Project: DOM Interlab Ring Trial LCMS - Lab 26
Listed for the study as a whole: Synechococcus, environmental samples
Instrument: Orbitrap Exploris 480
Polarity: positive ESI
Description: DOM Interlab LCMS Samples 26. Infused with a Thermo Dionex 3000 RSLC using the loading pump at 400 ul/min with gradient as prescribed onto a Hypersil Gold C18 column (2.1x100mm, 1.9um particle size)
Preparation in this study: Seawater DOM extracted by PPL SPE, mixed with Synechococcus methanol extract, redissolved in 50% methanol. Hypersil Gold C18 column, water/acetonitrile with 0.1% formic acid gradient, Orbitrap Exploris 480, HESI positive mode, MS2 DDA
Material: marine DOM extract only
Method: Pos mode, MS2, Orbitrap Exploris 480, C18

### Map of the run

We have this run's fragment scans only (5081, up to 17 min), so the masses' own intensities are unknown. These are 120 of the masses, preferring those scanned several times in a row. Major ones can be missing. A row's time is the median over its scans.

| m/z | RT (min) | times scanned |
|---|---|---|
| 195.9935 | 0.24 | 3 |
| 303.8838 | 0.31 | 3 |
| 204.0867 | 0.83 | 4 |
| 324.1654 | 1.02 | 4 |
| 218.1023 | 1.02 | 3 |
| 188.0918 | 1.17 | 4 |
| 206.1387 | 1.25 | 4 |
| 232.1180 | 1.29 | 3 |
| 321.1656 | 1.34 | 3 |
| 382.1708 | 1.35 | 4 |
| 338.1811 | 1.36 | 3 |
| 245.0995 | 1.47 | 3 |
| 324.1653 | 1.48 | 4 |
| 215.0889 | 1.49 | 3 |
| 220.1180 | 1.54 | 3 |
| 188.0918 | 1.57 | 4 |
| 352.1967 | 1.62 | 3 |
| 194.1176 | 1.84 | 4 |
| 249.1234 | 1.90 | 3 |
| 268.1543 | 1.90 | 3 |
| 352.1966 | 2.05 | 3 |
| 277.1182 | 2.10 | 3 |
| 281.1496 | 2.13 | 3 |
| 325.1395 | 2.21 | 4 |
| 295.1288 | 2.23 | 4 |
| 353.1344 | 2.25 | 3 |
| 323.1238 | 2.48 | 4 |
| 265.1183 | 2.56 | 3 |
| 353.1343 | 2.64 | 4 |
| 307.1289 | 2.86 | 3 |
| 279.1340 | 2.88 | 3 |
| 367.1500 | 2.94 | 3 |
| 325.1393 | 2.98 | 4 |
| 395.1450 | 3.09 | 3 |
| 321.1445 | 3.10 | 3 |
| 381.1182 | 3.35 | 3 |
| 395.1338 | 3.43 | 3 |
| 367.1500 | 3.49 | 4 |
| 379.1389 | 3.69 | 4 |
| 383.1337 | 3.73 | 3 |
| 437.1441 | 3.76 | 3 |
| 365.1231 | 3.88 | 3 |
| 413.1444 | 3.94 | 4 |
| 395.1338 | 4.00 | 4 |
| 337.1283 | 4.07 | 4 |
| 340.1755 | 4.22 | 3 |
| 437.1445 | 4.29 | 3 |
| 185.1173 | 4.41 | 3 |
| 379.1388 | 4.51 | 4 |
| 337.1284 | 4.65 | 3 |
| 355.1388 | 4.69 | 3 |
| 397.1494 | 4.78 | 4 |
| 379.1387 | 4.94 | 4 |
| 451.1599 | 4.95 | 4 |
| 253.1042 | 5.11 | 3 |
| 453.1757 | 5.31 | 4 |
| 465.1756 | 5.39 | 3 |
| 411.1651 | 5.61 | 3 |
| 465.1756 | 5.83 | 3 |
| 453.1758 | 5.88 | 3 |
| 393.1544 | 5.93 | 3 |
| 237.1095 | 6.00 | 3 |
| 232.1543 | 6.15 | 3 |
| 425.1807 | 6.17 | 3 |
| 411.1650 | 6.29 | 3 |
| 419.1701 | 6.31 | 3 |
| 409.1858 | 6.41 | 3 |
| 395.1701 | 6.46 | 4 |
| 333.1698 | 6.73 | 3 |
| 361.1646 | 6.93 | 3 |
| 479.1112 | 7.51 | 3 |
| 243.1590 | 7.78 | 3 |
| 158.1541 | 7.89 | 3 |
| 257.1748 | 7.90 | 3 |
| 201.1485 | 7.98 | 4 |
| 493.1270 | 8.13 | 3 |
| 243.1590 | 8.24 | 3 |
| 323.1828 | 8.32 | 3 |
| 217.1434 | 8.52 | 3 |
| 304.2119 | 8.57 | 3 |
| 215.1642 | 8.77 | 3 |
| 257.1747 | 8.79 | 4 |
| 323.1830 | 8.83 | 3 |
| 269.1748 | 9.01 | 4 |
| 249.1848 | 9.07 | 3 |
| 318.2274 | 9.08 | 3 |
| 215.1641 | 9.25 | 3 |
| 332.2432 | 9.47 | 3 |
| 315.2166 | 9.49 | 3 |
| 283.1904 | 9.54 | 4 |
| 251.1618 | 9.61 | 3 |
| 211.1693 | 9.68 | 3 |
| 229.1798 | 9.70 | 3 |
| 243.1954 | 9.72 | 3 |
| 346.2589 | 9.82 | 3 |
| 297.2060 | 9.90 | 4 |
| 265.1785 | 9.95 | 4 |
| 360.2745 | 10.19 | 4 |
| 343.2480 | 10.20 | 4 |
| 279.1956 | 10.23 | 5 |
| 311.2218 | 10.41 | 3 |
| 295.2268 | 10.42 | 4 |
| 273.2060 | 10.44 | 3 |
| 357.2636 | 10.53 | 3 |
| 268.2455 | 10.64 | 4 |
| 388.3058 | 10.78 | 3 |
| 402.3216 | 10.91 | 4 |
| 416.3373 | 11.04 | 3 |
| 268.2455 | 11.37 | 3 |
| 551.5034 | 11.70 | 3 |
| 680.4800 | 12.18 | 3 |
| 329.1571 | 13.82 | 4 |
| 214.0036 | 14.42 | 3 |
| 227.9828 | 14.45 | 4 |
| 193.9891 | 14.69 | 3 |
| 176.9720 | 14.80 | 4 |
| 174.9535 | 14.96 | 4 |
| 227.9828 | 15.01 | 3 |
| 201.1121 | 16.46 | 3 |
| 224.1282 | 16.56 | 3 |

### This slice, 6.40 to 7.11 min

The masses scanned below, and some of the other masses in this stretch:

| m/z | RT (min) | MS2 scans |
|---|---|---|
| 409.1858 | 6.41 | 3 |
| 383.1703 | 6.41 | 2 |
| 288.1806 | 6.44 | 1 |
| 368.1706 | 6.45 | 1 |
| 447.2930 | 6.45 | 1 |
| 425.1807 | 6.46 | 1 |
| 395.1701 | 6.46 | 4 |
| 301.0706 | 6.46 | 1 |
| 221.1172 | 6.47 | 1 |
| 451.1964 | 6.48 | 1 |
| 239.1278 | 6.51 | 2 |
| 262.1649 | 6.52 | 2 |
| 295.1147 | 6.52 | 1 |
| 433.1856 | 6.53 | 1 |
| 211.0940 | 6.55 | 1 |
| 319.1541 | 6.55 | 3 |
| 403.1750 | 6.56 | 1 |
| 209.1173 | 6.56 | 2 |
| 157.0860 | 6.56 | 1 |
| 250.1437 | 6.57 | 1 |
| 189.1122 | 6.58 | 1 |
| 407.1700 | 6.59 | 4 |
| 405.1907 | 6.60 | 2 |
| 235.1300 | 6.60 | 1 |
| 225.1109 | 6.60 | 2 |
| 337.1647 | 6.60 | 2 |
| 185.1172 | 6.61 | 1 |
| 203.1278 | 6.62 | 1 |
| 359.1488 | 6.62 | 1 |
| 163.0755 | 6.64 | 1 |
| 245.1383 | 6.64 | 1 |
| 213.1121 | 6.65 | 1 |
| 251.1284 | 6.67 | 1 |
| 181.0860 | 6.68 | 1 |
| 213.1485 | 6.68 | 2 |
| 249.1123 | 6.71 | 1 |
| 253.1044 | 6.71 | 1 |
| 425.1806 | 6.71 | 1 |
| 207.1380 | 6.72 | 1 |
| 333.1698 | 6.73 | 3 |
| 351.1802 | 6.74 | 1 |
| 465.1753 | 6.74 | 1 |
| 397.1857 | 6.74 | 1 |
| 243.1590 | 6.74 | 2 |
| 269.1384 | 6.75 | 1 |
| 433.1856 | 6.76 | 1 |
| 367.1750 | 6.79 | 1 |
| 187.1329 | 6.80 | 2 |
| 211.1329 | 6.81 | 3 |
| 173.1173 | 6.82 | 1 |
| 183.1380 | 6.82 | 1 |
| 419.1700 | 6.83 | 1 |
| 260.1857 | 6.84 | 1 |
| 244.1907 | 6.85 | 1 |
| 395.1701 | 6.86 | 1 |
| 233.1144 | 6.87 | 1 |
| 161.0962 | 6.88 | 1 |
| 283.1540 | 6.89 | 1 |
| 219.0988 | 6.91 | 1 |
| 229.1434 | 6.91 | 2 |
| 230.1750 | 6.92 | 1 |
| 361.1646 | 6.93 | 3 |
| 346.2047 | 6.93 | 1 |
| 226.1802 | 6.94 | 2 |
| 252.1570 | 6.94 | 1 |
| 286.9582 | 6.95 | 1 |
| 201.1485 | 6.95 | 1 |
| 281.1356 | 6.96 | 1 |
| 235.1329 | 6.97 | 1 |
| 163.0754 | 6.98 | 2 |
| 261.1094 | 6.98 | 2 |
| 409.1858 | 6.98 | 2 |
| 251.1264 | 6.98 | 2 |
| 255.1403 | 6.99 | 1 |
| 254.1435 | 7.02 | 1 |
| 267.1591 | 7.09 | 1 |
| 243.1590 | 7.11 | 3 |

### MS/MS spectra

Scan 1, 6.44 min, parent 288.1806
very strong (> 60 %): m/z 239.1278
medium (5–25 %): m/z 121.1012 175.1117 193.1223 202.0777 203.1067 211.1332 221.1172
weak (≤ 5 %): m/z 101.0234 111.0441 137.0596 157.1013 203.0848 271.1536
C14H26NO5+; most likely C14H22O5 as [M+NH4]+. No structure assigned. Confidence 0.97.
Peak formulas, by exact mass:
- 101.0234: C4H5O3+
- 111.0441: C6H7O2+
- 121.1012: C9H13+
- 175.1117: C12H15O+
- 193.1223: C12H17O2+
- 203.1067: C13H15O2+
- 211.1332: C12H19O3+ (C2H7NO2 lost)
- 221.1172: C13H17O3+
- 239.1278: C13H19O4+

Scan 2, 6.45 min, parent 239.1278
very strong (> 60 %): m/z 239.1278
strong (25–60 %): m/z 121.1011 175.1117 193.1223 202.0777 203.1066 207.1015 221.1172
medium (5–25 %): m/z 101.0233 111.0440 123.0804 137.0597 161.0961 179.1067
Composition C13H19O4+; not identified further. Confidence 1.00.
Peak formulas, by exact mass:
- 101.0233: C4H5O3+
- 111.0440: C6H7O2+
- 121.1011: C9H13+
- 137.0597: C8H9O2+
- 161.0961: C11H13O+ (C2H6O3 lost)
- 175.1117: C12H15O+ (CH2O2 + H2O lost)
- 179.1067: C11H15O2+ (C2H4O2 lost)
- 193.1223: C12H17O2+ (CH2O2 lost)
- 203.1066: C13H15O2+ (2 H2O lost)
- 207.1015: C12H15O3+ (CH4O lost)
- 221.1172: C13H17O3+ (H2O lost)
- 239.1278: C13H19O4+ precursor

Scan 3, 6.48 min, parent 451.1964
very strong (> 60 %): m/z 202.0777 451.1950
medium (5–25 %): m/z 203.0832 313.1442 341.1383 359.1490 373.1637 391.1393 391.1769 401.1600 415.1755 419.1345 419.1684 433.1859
Composition C23H31O9+; not identified further. Confidence 0.97.
Peak formulas, by exact mass:
- 313.1442: C19H21O4+
- 341.1383: C20H21O5+
- 359.1490: C20H23O6+ (C3H8O3 lost)
- 373.1637: C21H25O6+ (C2H6O3 lost)
- 391.1393: C20H23O8+ (C3H8O lost)
- 401.1600: C22H25O7+
- 415.1755: C23H27O7+ (2 H2O lost)
- 433.1859: C23H29O8+ (H2O lost)
- 451.1950: C23H31O9+ precursor

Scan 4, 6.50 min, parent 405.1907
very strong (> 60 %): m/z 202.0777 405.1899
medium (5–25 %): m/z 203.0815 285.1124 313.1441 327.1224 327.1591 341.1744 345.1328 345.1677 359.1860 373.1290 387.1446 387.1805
C22H29O7+; most likely C22H28O7 as [M+H]+. No structure assigned. Confidence 0.92.
Peak formulas, by exact mass:
- 285.1124: C17H17O4+
- 313.1441: C19H21O4+ (C3H8O3 lost)
- 327.1224: C19H19O5+
- 327.1591: C20H23O4+ (C2H6O3 lost)
- 341.1744: C21H25O4+ (CH2O2 + H2O lost)
- 345.1328: C19H21O6+ (C3H8O lost)
- 359.1860: C21H27O5+ (CH2O2 lost)
- 387.1805: C22H27O6+ (H2O lost)
- 405.1899: C22H29O7+ precursor

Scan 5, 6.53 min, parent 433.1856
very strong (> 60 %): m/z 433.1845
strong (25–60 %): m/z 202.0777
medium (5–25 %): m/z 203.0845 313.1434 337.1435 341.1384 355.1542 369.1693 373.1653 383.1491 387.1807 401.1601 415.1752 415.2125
C23H29O8+; most likely C23H28O8 as [M+H]+. No structure assigned. Confidence 0.76.
Peak formulas, by exact mass:
- 313.1434: C19H21O4+
- 337.1435: C21H21O4+
- 341.1384: C20H21O5+ (C3H8O3 lost)
- 355.1542: C21H23O5+ (C2H6O3 lost)
- 369.1693: C22H25O5+ (CH2O2 + H2O lost)
- 373.1653: C21H25O6+ (C2H4O2 lost)
- 383.1491: C22H23O6+
- 387.1807: C22H27O6+ (CH2O2 lost)
- 401.1601: C22H25O7+ (CH4O lost)
- 415.1752: C23H27O7+ (H2O lost)
- 433.1845: C23H29O8+ precursor

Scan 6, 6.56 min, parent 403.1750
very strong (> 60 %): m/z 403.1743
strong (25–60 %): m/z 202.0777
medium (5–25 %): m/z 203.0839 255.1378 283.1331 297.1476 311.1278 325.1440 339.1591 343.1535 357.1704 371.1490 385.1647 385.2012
Composition C22H27O7+; not identified further. Confidence 0.97.
Peak formulas, by exact mass:
- 255.1378: C17H19O2+
- 283.1331: C18H19O3+
- 297.1476: C19H21O3+
- 311.1278: C19H19O4+ (C3H8O3 lost)
- 325.1440: C20H21O4+ (C2H6O3 lost)
- 339.1591: C21H23O4+ (CH2O2 + H2O lost)
- 343.1535: C20H23O5+ (C2H4O2 lost)
- 357.1704: C21H25O5+ (CH2O2 lost)
- 371.1490: C21H23O6+ (CH4O lost)
- 385.1647: C22H25O6+ (H2O lost)
- 403.1743: C22H27O7+ precursor

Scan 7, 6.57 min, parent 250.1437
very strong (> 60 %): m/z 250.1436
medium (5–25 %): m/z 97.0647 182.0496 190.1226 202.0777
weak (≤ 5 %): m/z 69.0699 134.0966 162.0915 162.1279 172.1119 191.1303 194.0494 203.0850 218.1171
Composition C14H20NO3+; not identified further. Confidence 1.00.
Peak formulas, by exact mass:
- 69.0699: C5H9+
- 97.0647: C6H9O+
- 134.0966: C9H12N+
- 162.0915: C10H12NO+ (C4H8O2 lost)
- 162.1279: C11H16N+ (C3H4O3 lost)
- 172.1119: C12H14N+ (C2H6O3 lost)
- 190.1226: C12H16NO+ (C2H4O2 lost)
- 191.1303: C12H17NO+•
- 218.1171: C13H16NO2+ (CH4O lost)
- 250.1436: C14H20NO3+ precursor

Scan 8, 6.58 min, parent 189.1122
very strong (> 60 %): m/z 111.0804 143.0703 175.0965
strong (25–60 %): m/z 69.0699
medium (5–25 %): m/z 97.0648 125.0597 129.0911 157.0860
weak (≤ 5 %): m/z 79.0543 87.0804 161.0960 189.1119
C9H17O4+; most likely C9H16O4 as [M+H]+. No structure assigned. Confidence 0.98.
Peak formulas, by exact mass:
- 69.0699: C5H9+
- 97.0648: C6H9O+ (C3H8O3 lost)
- 111.0804: C7H11O+ (C2H6O3 lost)
- 125.0597: C7H9O2+
- 129.0911: C7H13O2+ (C2H4O2 lost)
- 143.0703: C7H11O3+ (C2H6O lost)
- 157.0860: C8H13O3+ (CH4O lost)
- 175.0965: C8H15O4+ (CH2 lost)
- 189.1119: C9H17O4+ precursor

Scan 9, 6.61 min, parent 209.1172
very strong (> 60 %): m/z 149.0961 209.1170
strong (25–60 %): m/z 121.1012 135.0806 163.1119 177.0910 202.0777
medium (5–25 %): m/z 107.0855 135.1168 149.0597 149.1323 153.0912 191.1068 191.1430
Composition C12H17O3+; not identified further. Confidence 0.98.
Peak formulas, by exact mass:
- 107.0855: C8H11+
- 121.1012: C9H13+ (C3H4O3 lost)
- 135.0806: C9H11O+ (C3H6O2 lost)
- 135.1168: C10H15+ (C2H2O3 lost)
- 149.0597: C9H9O2+ (C3H8O lost)
- 149.0961: C10H13O+ (C2H4O2 lost)
- 153.0912: C9H13O2+ (C3H4O lost)
- 163.1119: C11H15O+ (CH2O2 lost)
- 177.0910: C11H13O2+ (CH4O lost)
- 191.1068: C12H15O2+ (H2O lost)
- 209.1170: C12H17O3+ precursor

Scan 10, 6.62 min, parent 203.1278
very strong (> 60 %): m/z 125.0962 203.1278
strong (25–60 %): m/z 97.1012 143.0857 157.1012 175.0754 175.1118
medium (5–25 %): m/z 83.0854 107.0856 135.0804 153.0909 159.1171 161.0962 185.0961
C10H19O4+; most likely C10H18O4 as [M+H]+. No structure assigned. Confidence 0.96.
Chance of each structure for C10H18O4 [M+H]+:
- COC(=O)CCCCCCCC(=O)O: 0.09
- Sebacic acid, O=C(O)CCCCCCCCC(=O)O: 0.09
- other: 0.82
Peak formulas, by exact mass:
- 83.0854: C6H11+
- 97.1012: C7H13+
- 107.0856: C8H11+
- 125.0962: C8H13O+ (C2H6O3 lost)
- 135.0804: C9H11O+
- 153.0909: C9H13O2+
- 203.1278: C10H19O4+ precursor

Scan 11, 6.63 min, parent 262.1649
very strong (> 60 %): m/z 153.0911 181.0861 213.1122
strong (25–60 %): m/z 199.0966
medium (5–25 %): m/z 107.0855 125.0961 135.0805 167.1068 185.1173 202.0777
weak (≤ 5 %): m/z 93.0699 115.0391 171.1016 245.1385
Composition C12H24NO5+; not identified further. Confidence 1.00.
Peak formulas, by exact mass:
- 107.0855: C8H11+
- 125.0961: C8H13O+
- 135.0805: C9H11O+
- 153.0911: C9H13O2+
- 167.1068: C10H15O2+
- 171.1016: C9H15O3+ (C3H9NO2 lost)
- 181.0861: C10H13O3+
- 185.1173: C10H17O3+ (C2H7NO2 lost)
- 199.0966: C10H15O4+
- 213.1122: C11H17O4+

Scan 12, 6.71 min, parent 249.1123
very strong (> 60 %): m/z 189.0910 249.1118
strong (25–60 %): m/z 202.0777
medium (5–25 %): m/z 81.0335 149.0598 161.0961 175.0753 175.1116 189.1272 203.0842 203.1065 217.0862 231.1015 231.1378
Composition C14H17O4+; not identified further. Confidence 1.00.
Peak formulas, by exact mass:
- 81.0335: C5H5O+
- 149.0598: C9H9O2+
- 161.0961: C11H13O+ (C3H4O3 lost)
- 175.0753: C11H11O2+ (C3H6O2 lost)
- 175.1116: C12H15O+ (C2H2O3 lost)
- 189.0910: C12H13O2+ (C2H4O2 lost)
- 203.1065: C13H15O2+ (CH2O2 lost)
- 217.0862: C13H13O3+ (CH4O lost)
- 231.1015: C14H15O3+ (H2O lost)
- 249.1118: C14H17O4+ precursor

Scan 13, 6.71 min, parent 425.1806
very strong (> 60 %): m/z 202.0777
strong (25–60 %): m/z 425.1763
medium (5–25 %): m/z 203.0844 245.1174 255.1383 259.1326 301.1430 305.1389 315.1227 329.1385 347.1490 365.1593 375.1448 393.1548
C21H29O9+; most likely C21H28O9 as [M+H]+. No structure assigned. Confidence 0.82.
Peak formulas, by exact mass:
- 245.1174: C15H17O3+
- 255.1383: C17H19O2+
- 259.1326: C16H19O3+
- 301.1430: C18H21O4+
- 305.1389: C17H21O5+
- 315.1227: C18H19O5+
- 329.1385: C19H21O5+
- 347.1490: C19H23O6+ (C2H6O3 lost)
- 365.1593: C19H25O7+ (C2H4O2 lost)
- 375.1448: C20H23O7+
- 393.1548: C20H25O8+ (CH4O lost)
- 425.1763: C21H29O9+ precursor

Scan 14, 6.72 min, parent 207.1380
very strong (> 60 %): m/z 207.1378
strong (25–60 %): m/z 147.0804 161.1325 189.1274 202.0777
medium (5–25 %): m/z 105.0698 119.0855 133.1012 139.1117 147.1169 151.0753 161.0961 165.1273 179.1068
Composition C13H19O2+; not identified further. Confidence 0.99.
Peak formulas, by exact mass:
- 105.0698: C8H9+
- 119.0855: C9H11+ (C4H8O2 lost)
- 133.1012: C10H13+ (C3H6O2 lost)
- 139.1117: C9H15O+ (C4H4O lost)
- 147.0804: C10H11O+ (C3H8O lost)
- 147.1169: C11H15+ (C2H4O2 lost)
- 151.0753: C9H11O2+ (C4H8 lost)
- 161.0961: C11H13O+ (C2H6O lost)
- 161.1325: C12H17+ (CH2O2 lost)
- 165.1273: C11H17O+ (C2H2O lost)
- 179.1068: C11H15O2+ (C2H4 lost)
- 189.1274: C13H17O+ (H2O lost)
- 207.1378: C13H19O2+ precursor

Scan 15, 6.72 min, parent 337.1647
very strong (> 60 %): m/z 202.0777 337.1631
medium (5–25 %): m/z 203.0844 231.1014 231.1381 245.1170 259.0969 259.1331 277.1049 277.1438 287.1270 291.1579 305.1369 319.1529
C18H25O6+; most likely C18H24O6 as [M+H]+. No structure assigned. Confidence 0.85.
Peak formulas, by exact mass:
- 231.1014: C14H15O3+
- 231.1381: C15H19O2+
- 245.1170: C15H17O3+ (C3H8O3 lost)
- 259.0969: C15H15O4+
- 259.1331: C16H19O3+ (C2H6O3 lost)
- 277.1438: C16H21O4+ (C2H4O2 lost)
- 287.1270: C17H19O4+
- 337.1631: C18H25O6+ precursor

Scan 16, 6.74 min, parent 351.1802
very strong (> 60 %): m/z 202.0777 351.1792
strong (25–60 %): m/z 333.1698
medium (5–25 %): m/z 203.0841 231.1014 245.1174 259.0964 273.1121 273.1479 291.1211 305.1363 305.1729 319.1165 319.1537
Composition C19H27O6+; not identified further. This ion alone may not settle the call. Confidence 0.96.
Peak formulas, by exact mass:
- 231.1014: C14H15O3+
- 245.1174: C15H17O3+
- 273.1121: C16H17O4+
- 273.1479: C17H21O3+ (C2H6O3 lost)
- 319.1537: C18H23O5+ (CH4O lost)
- 333.1698: C19H25O5+ (H2O lost)
- 351.1792: C19H27O6+ precursor

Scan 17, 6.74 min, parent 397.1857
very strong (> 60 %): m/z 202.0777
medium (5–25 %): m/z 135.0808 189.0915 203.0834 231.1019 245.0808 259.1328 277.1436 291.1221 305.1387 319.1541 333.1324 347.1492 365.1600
Ion formula probably C20H29O8+. Confidence 0.89.
Peak formulas, by exact mass:
- 135.0808: C9H11O+
- 189.0915: C12H13O2+
- 231.1019: C14H15O3+
- 259.1328: C16H19O3+
- 277.1436: C16H21O4+
- 291.1221: C16H19O5+
- 305.1387: C17H21O5+ (C3H8O3 lost)
- 319.1541: C18H23O5+ (C2H6O3 lost)
- 333.1324: C18H21O6+
- 347.1492: C19H23O6+
- 365.1600: C19H25O7+ (CH4O lost)

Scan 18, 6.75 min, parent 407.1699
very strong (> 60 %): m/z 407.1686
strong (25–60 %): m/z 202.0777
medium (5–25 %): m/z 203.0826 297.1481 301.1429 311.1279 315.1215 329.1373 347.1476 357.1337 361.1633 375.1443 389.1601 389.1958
C21H27O8+; most likely C21H26O8 as [M+H]+. No structure assigned. Confidence 0.84.
Peak formulas, by exact mass:
- 297.1481: C19H21O3+
- 301.1429: C18H21O4+
- 311.1279: C19H19O4+
- 357.1337: C20H21O6+
- 375.1443: C20H23O7+ (CH4O lost)
- 389.1601: C21H25O7+ (H2O lost)
- 407.1686: C21H27O8+ precursor

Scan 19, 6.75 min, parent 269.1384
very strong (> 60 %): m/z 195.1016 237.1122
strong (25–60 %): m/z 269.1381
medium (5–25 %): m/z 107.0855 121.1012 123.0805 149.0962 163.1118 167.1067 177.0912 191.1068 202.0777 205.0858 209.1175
Composition C14H21O5+; not identified further. Confidence 1.00.
Peak formulas, by exact mass:
- 107.0855: C8H11+
- 121.1012: C9H13+
- 149.0962: C10H13O+
- 163.1118: C11H15O+
- 167.1067: C10H15O2+
- 177.0912: C11H13O2+ (C3H8O3 lost)
- 191.1068: C12H15O2+ (C2H6O3 lost)
- 195.1016: C11H15O3+ (C3H6O2 lost)
- 205.0858: C12H13O3+
- 209.1175: C12H17O3+ (C2H4O2 lost)
- 237.1122: C13H17O4+ (CH4O lost)
- 269.1381: C14H21O5+ precursor

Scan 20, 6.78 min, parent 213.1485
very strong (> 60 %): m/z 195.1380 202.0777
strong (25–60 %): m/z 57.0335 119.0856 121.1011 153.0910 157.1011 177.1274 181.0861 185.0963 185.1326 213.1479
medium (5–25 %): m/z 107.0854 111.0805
Composition C12H21O3+; not identified further. Confidence 0.99.
Chance of each structure for C12H20O3 [M+H]+:
- Seiridin, CC1=C(CCCCCC(C)O)COC1=O: 0.13
- other: 0.87
Peak formulas, by exact mass:
- 57.0335: C3H5O+
- 107.0854: C8H11+
- 111.0805: C7H11O+
- 119.0856: C9H11+
- 121.1011: C9H13+ (C3H8O3 lost)
- 153.0910: C9H13O2+ (C3H8O lost)
- 177.1274: C12H17O+ (2 H2O lost)
- 195.1380: C12H19O2+ (H2O lost)
- 213.1479: C12H21O3+ precursor

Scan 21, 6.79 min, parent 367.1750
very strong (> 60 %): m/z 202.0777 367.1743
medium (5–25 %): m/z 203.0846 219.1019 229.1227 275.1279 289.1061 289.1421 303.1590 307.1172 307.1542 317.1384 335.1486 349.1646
C19H27O7+; most likely C19H26O7 as [M+H]+. No structure assigned. Confidence 0.83.
Peak formulas, by exact mass:
- 219.1019: C13H15O3+
- 229.1227: C15H17O2+
- 275.1279: C16H19O4+ (C3H8O3 lost)
- 289.1061: C16H17O5+
- 303.1590: C18H23O4+ (CH2O2 + H2O lost)
- 307.1172: C16H19O6+ (C3H8O lost)
- 307.1542: C17H23O5+ (C2H4O2 lost)
- 317.1384: C18H21O5+
- 335.1486: C18H23O6+ (CH4O lost)
- 349.1646: C19H25O6+ (H2O lost)
- 367.1743: C19H27O7+ precursor

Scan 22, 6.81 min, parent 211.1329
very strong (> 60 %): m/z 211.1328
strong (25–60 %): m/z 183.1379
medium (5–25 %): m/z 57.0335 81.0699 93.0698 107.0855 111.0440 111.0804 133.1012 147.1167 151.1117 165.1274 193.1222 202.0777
Composition C12H19O3+; not identified further. Confidence 1.00.
Peak formulas, by exact mass:
- 57.0335: C3H5O+
- 81.0699: C6H9+
- 93.0698: C7H9+
- 107.0855: C8H11+
- 111.0440: C6H7O2+
- 111.0804: C7H11O+
- 133.1012: C10H13+ (C2H6O3 lost)
- 147.1167: C11H15+ (CH2O2 + H2O lost)
- 151.1117: C10H15O+ (C2H4O2 lost)
- 165.1274: C11H17O+ (CH2O2 lost)
- 183.1379: C11H19O2+ (CO lost)
- 193.1222: C12H17O2+ (H2O lost)
- 211.1328: C12H19O3+ precursor

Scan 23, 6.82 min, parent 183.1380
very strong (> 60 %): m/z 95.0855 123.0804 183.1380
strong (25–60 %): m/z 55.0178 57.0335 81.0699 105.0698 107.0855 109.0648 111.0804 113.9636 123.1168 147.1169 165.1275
Composition C11H19O2+; not identified further. Confidence 1.00.
Peak formulas, by exact mass:
- 55.0178: C3H3O+
- 57.0335: C3H5O+
- 81.0699: C6H9+
- 95.0855: C7H11+ (C4H8O2 lost)
- 105.0698: C8H9+
- 107.0855: C8H11+ (C3H8O2 lost)
- 109.0648: C7H9O+ (C4H10O lost)
- 111.0804: C7H11O+ (C4H8O lost)
- 123.1168: C9H15+ (C2H4O2 lost)
- 147.1169: C11H15+ (2 H2O lost)
- 165.1275: C11H17O+ (H2O lost)
- 183.1380: C11H19O2+ precursor

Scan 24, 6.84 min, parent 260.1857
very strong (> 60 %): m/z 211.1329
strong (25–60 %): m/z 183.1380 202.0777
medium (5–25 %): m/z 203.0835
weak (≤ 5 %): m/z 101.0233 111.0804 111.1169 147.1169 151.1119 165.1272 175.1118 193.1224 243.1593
C13H26NO4+; most likely C13H22O4 as [M+NH4]+. No structure assigned. Confidence 0.96.
Peak formulas, by exact mass:
- 165.1272: C11H17O+
- 183.1380: C11H19O2+ (C2H7NO2 lost)
- 193.1224: C12H17O2+
- 211.1329: C12H19O3+

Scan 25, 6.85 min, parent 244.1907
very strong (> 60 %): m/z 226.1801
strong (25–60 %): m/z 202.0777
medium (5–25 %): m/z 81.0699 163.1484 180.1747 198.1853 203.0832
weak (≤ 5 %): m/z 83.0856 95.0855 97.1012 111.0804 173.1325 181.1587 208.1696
C13H26NO3+; most likely C13H25NO3 as [M+H]+. No structure assigned. Confidence 0.88.
Peak formulas, by exact mass:
- 81.0699: C6H9+
- 83.0856: C6H11+
- 163.1484: C12H19+
- 180.1747: C12H22N+ (CH2O2 + H2O lost)
- 181.1587: C12H21O+ (CH5NO2 lost)
- 198.1853: C12H24NO+ (CH2O2 lost)
- 226.1801: C13H24NO2+ (H2O lost)

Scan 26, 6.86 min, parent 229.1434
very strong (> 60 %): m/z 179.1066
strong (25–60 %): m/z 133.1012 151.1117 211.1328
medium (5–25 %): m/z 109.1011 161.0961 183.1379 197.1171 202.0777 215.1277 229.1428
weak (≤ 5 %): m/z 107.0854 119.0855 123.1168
C12H21O4+; most likely C12H20O4 as [M+H]+. No structure assigned. Confidence 0.98.
Peak formulas, by exact mass:
- 109.1011: C8H13+
- 133.1012: C10H13+
- 151.1117: C10H15O+ (C2H6O3 lost)
- 161.0961: C11H13O+
- 179.1066: C11H15O2+
- 183.1379: C11H19O2+ (CH2O2 lost)
- 197.1171: C11H17O3+ (CH4O lost)
- 211.1328: C12H19O3+ (H2O lost)
- 215.1277: C11H19O4+ (CH2 lost)
- 229.1428: C12H21O4+ precursor

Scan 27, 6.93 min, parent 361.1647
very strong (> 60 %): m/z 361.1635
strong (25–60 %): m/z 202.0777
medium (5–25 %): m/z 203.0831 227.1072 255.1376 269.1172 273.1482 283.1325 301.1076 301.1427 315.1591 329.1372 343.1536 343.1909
C20H25O6+; most likely C20H24O6 as [M+H]+. No structure assigned. Confidence 0.86.
Peak formulas, by exact mass:
- 227.1072: C15H15O2+
- 255.1376: C17H19O2+
- 269.1172: C17H17O3+ (C3H8O3 lost)
- 273.1482: C17H21O3+ (C3H4O3 lost)
- 283.1325: C18H19O3+ (C2H6O3 lost)
- 301.1076: C17H17O5+ (C3H8O lost)
- 301.1427: C18H21O4+ (C2H4O2 lost)
- 315.1591: C19H23O4+ (CH2O2 lost)
- 343.1536: C20H23O5+ (H2O lost)
- 361.1635: C20H25O6+ precursor

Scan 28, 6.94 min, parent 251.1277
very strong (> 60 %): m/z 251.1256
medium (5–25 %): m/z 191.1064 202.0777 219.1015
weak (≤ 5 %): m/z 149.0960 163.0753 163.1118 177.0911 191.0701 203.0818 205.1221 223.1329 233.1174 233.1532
Neutral losses: H2O to 233.1174, CH4O to 219.1015, CH2O2 to 205.1221, C2H4O2 to 191.1064. Fragments with one fitting formula: 163.1118 C11H15O+, 149.0960 C10H13O+.

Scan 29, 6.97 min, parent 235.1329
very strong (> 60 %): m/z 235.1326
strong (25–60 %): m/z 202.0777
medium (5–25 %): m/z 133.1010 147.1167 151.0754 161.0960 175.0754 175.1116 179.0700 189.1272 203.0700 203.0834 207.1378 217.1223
C14H19O3+; most likely C14H18O3 as [M+H]+. No structure assigned. Confidence 0.71.
Peak formulas, by exact mass:
- 133.1010: C10H13+
- 147.1167: C11H15+ (C3H4O3 lost)
- 151.0754: C9H11O2+ (C5H8O lost)
- 161.0960: C11H13O+ (C3H6O2 lost)
- 175.0754: C11H11O2+ (C3H8O lost)
- 175.1116: C12H15O+ (C2H4O2 lost)
- 179.0700: C10H11O3+ (C4H8 lost)
- 189.1272: C13H17O+ (CH2O2 lost)
- 207.1378: C13H19O2+ (CO lost)
- 217.1223: C14H17O2+ (H2O lost)
- 235.1326: C14H19O3+ precursor

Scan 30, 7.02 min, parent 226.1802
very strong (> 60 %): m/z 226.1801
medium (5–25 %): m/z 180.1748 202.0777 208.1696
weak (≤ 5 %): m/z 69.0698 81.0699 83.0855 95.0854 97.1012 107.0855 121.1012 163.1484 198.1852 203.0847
Composition C13H24NO2+; not identified further. Confidence 0.99.
Peak formulas, by exact mass:
- 69.0698: C5H9+
- 81.0699: C6H9+
- 83.0855: C6H11+
- 95.0854: C7H11+
- 97.1012: C7H13+
- 107.0855: C8H11+
- 121.1012: C9H13+
- 163.1484: C12H19+ (CH5NO2 lost)
- 180.1748: C12H22N+ (CH2O2 lost)
- 198.1852: C12H24NO+ (CO lost)
- 208.1696: C13H22NO+ (H2O lost)
- 226.1801: C13H24NO2+ precursor

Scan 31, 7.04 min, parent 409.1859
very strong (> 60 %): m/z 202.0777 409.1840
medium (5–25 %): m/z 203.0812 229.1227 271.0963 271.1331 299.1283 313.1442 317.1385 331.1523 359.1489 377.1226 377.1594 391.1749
C21H29O8+; most likely C21H28O8 as [M+H]+. No structure assigned. Confidence 0.82.
Peak formulas, by exact mass:
- 229.1227: C15H17O2+
- 271.1331: C17H19O3+
- 299.1283: C18H19O4+
- 313.1442: C19H21O4+
- 317.1385: C18H21O5+ (C3H8O3 lost)
- 359.1489: C20H23O6+
- 377.1594: C20H25O7+ (CH4O lost)
- 391.1749: C21H27O7+ (H2O lost)
- 409.1840: C21H29O8+ precursor

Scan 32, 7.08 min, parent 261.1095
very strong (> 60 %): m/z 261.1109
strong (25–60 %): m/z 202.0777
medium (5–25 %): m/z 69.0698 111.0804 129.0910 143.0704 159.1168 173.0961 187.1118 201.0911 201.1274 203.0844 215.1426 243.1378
C13H18NaO4+; most likely C13H18O4 as [M+Na]+. No structure assigned. This ion alone may not settle the call. Confidence 0.75.
Peak formulas, by exact mass:
- 69.0698: C5H9+
- 111.0804: C7H11O+
- 129.0910: C7H13O2+
- 143.0704: C7H11O3+
- 159.1168: C12H15+
- 173.0961: C12H13O+
- 187.1118: C13H15O+
- 201.0911: C13H13O2+
- 261.1109: C13H18NaO4+ precursor

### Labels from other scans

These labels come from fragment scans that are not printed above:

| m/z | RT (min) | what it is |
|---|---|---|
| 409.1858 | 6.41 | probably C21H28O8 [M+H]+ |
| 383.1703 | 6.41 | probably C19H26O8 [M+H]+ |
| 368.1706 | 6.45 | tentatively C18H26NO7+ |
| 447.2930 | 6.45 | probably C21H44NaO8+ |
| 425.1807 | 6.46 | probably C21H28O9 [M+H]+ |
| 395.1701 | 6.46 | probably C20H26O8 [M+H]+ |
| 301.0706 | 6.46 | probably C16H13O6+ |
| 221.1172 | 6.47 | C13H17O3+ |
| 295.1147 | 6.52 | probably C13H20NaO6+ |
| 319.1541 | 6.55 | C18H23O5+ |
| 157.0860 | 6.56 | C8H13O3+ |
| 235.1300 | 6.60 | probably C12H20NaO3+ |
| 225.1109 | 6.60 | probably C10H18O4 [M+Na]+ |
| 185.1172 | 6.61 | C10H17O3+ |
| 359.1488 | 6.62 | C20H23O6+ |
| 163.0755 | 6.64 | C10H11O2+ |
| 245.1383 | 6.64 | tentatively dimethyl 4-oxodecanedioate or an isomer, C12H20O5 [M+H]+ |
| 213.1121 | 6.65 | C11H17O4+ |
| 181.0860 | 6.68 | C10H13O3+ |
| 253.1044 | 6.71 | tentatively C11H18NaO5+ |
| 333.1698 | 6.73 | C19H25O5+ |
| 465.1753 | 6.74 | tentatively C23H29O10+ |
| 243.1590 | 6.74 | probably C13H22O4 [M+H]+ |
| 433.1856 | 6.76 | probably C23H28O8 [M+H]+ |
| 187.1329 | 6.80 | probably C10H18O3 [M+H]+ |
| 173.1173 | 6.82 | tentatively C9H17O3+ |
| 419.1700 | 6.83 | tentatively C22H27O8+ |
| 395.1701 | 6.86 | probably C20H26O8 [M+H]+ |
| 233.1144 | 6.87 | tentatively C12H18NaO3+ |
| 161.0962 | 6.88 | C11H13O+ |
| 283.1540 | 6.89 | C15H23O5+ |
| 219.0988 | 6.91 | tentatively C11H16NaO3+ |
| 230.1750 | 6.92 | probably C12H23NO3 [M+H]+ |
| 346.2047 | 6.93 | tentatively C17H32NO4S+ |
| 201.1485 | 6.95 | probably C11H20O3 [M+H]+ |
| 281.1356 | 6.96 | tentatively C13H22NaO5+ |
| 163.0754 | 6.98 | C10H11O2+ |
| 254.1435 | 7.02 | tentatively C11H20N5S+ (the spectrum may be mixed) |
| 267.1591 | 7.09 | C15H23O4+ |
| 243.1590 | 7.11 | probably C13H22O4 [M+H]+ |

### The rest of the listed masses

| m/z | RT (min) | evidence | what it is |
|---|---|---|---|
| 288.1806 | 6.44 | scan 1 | probably C14H22O5 [M+NH4]+ |
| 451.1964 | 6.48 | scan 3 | C23H31O9+ |
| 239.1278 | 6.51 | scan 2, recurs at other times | C13H19O4+ (perhaps background, or a peak's tail) |
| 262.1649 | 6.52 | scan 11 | C12H24NO5+ |
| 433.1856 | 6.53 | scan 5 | probably C23H28O8 [M+H]+ |
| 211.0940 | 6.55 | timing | probably [M+Na]+ of the molecule that gives 189.1122 (C9H16O4) |
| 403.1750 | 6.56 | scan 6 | C22H27O7+ |
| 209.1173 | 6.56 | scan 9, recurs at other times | C12H17O3+ (perhaps background, or a peak's tail) |
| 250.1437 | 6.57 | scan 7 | C14H20NO3+ |
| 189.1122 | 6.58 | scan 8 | probably C9H16O4 [M+H]+ |
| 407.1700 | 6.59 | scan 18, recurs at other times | probably C21H26O8 [M+H]+ (perhaps background, or a peak's tail) |
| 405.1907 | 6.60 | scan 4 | probably C22H28O7 [M+H]+ |
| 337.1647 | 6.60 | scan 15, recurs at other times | probably C18H24O6 [M+H]+ (perhaps background, or a peak's tail) |
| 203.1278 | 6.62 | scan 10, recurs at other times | probably C10H18O4 [M+H]+ (perhaps background, or a peak's tail) |
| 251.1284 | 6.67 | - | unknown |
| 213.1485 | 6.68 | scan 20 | C12H21O3+ |
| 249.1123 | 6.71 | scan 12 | C14H17O4+ |
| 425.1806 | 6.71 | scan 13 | probably C21H28O9 [M+H]+ |
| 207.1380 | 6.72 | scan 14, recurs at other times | C13H19O2+ (perhaps background, or a peak's tail) |
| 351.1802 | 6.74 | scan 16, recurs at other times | probably C19H27O6+ (perhaps background, or a peak's tail) |
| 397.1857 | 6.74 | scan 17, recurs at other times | tentatively C20H29O8+ (perhaps background, or a peak's tail) |
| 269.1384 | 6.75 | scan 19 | C14H21O5+ |
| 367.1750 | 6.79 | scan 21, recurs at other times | probably C19H26O7 [M+H]+ (perhaps background, or a peak's tail) |
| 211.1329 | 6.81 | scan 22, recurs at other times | C12H19O3+ (perhaps background, or a peak's tail) |
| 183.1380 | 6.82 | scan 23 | C11H19O2+ |
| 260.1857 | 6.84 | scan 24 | probably C13H22O4 [M+NH4]+ |
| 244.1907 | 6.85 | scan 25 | probably C13H25NO3 [M+H]+ |
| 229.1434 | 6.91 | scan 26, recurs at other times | probably C12H20O4 [M+H]+ (perhaps background, or a peak's tail) |
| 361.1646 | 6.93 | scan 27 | probably C20H24O6 [M+H]+ |
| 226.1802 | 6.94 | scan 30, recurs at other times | C13H24NO2+ (perhaps background, or a peak's tail) |
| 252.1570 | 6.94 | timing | probably [M+Na]+ of the molecule that gives 230.1750 (C12H23NO3) |
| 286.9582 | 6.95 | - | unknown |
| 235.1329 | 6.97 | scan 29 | probably C14H18O3 [M+H]+ |
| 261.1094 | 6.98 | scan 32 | probably C13H18O4 [M+Na]+ |
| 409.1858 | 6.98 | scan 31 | probably C21H28O8 [M+H]+ |
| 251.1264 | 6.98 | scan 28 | unknown |
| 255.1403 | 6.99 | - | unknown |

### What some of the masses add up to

- At 6.58 min, 2 masses probably come from one molecule, C9H16O4: 189.1122 [M+H]+ and 211.0940 [M+Na]+.
- At 6.92 min, 2 masses probably come from one molecule, C12H23NO3: 230.1750 [M+H]+ and 252.1570 [M+Na]+.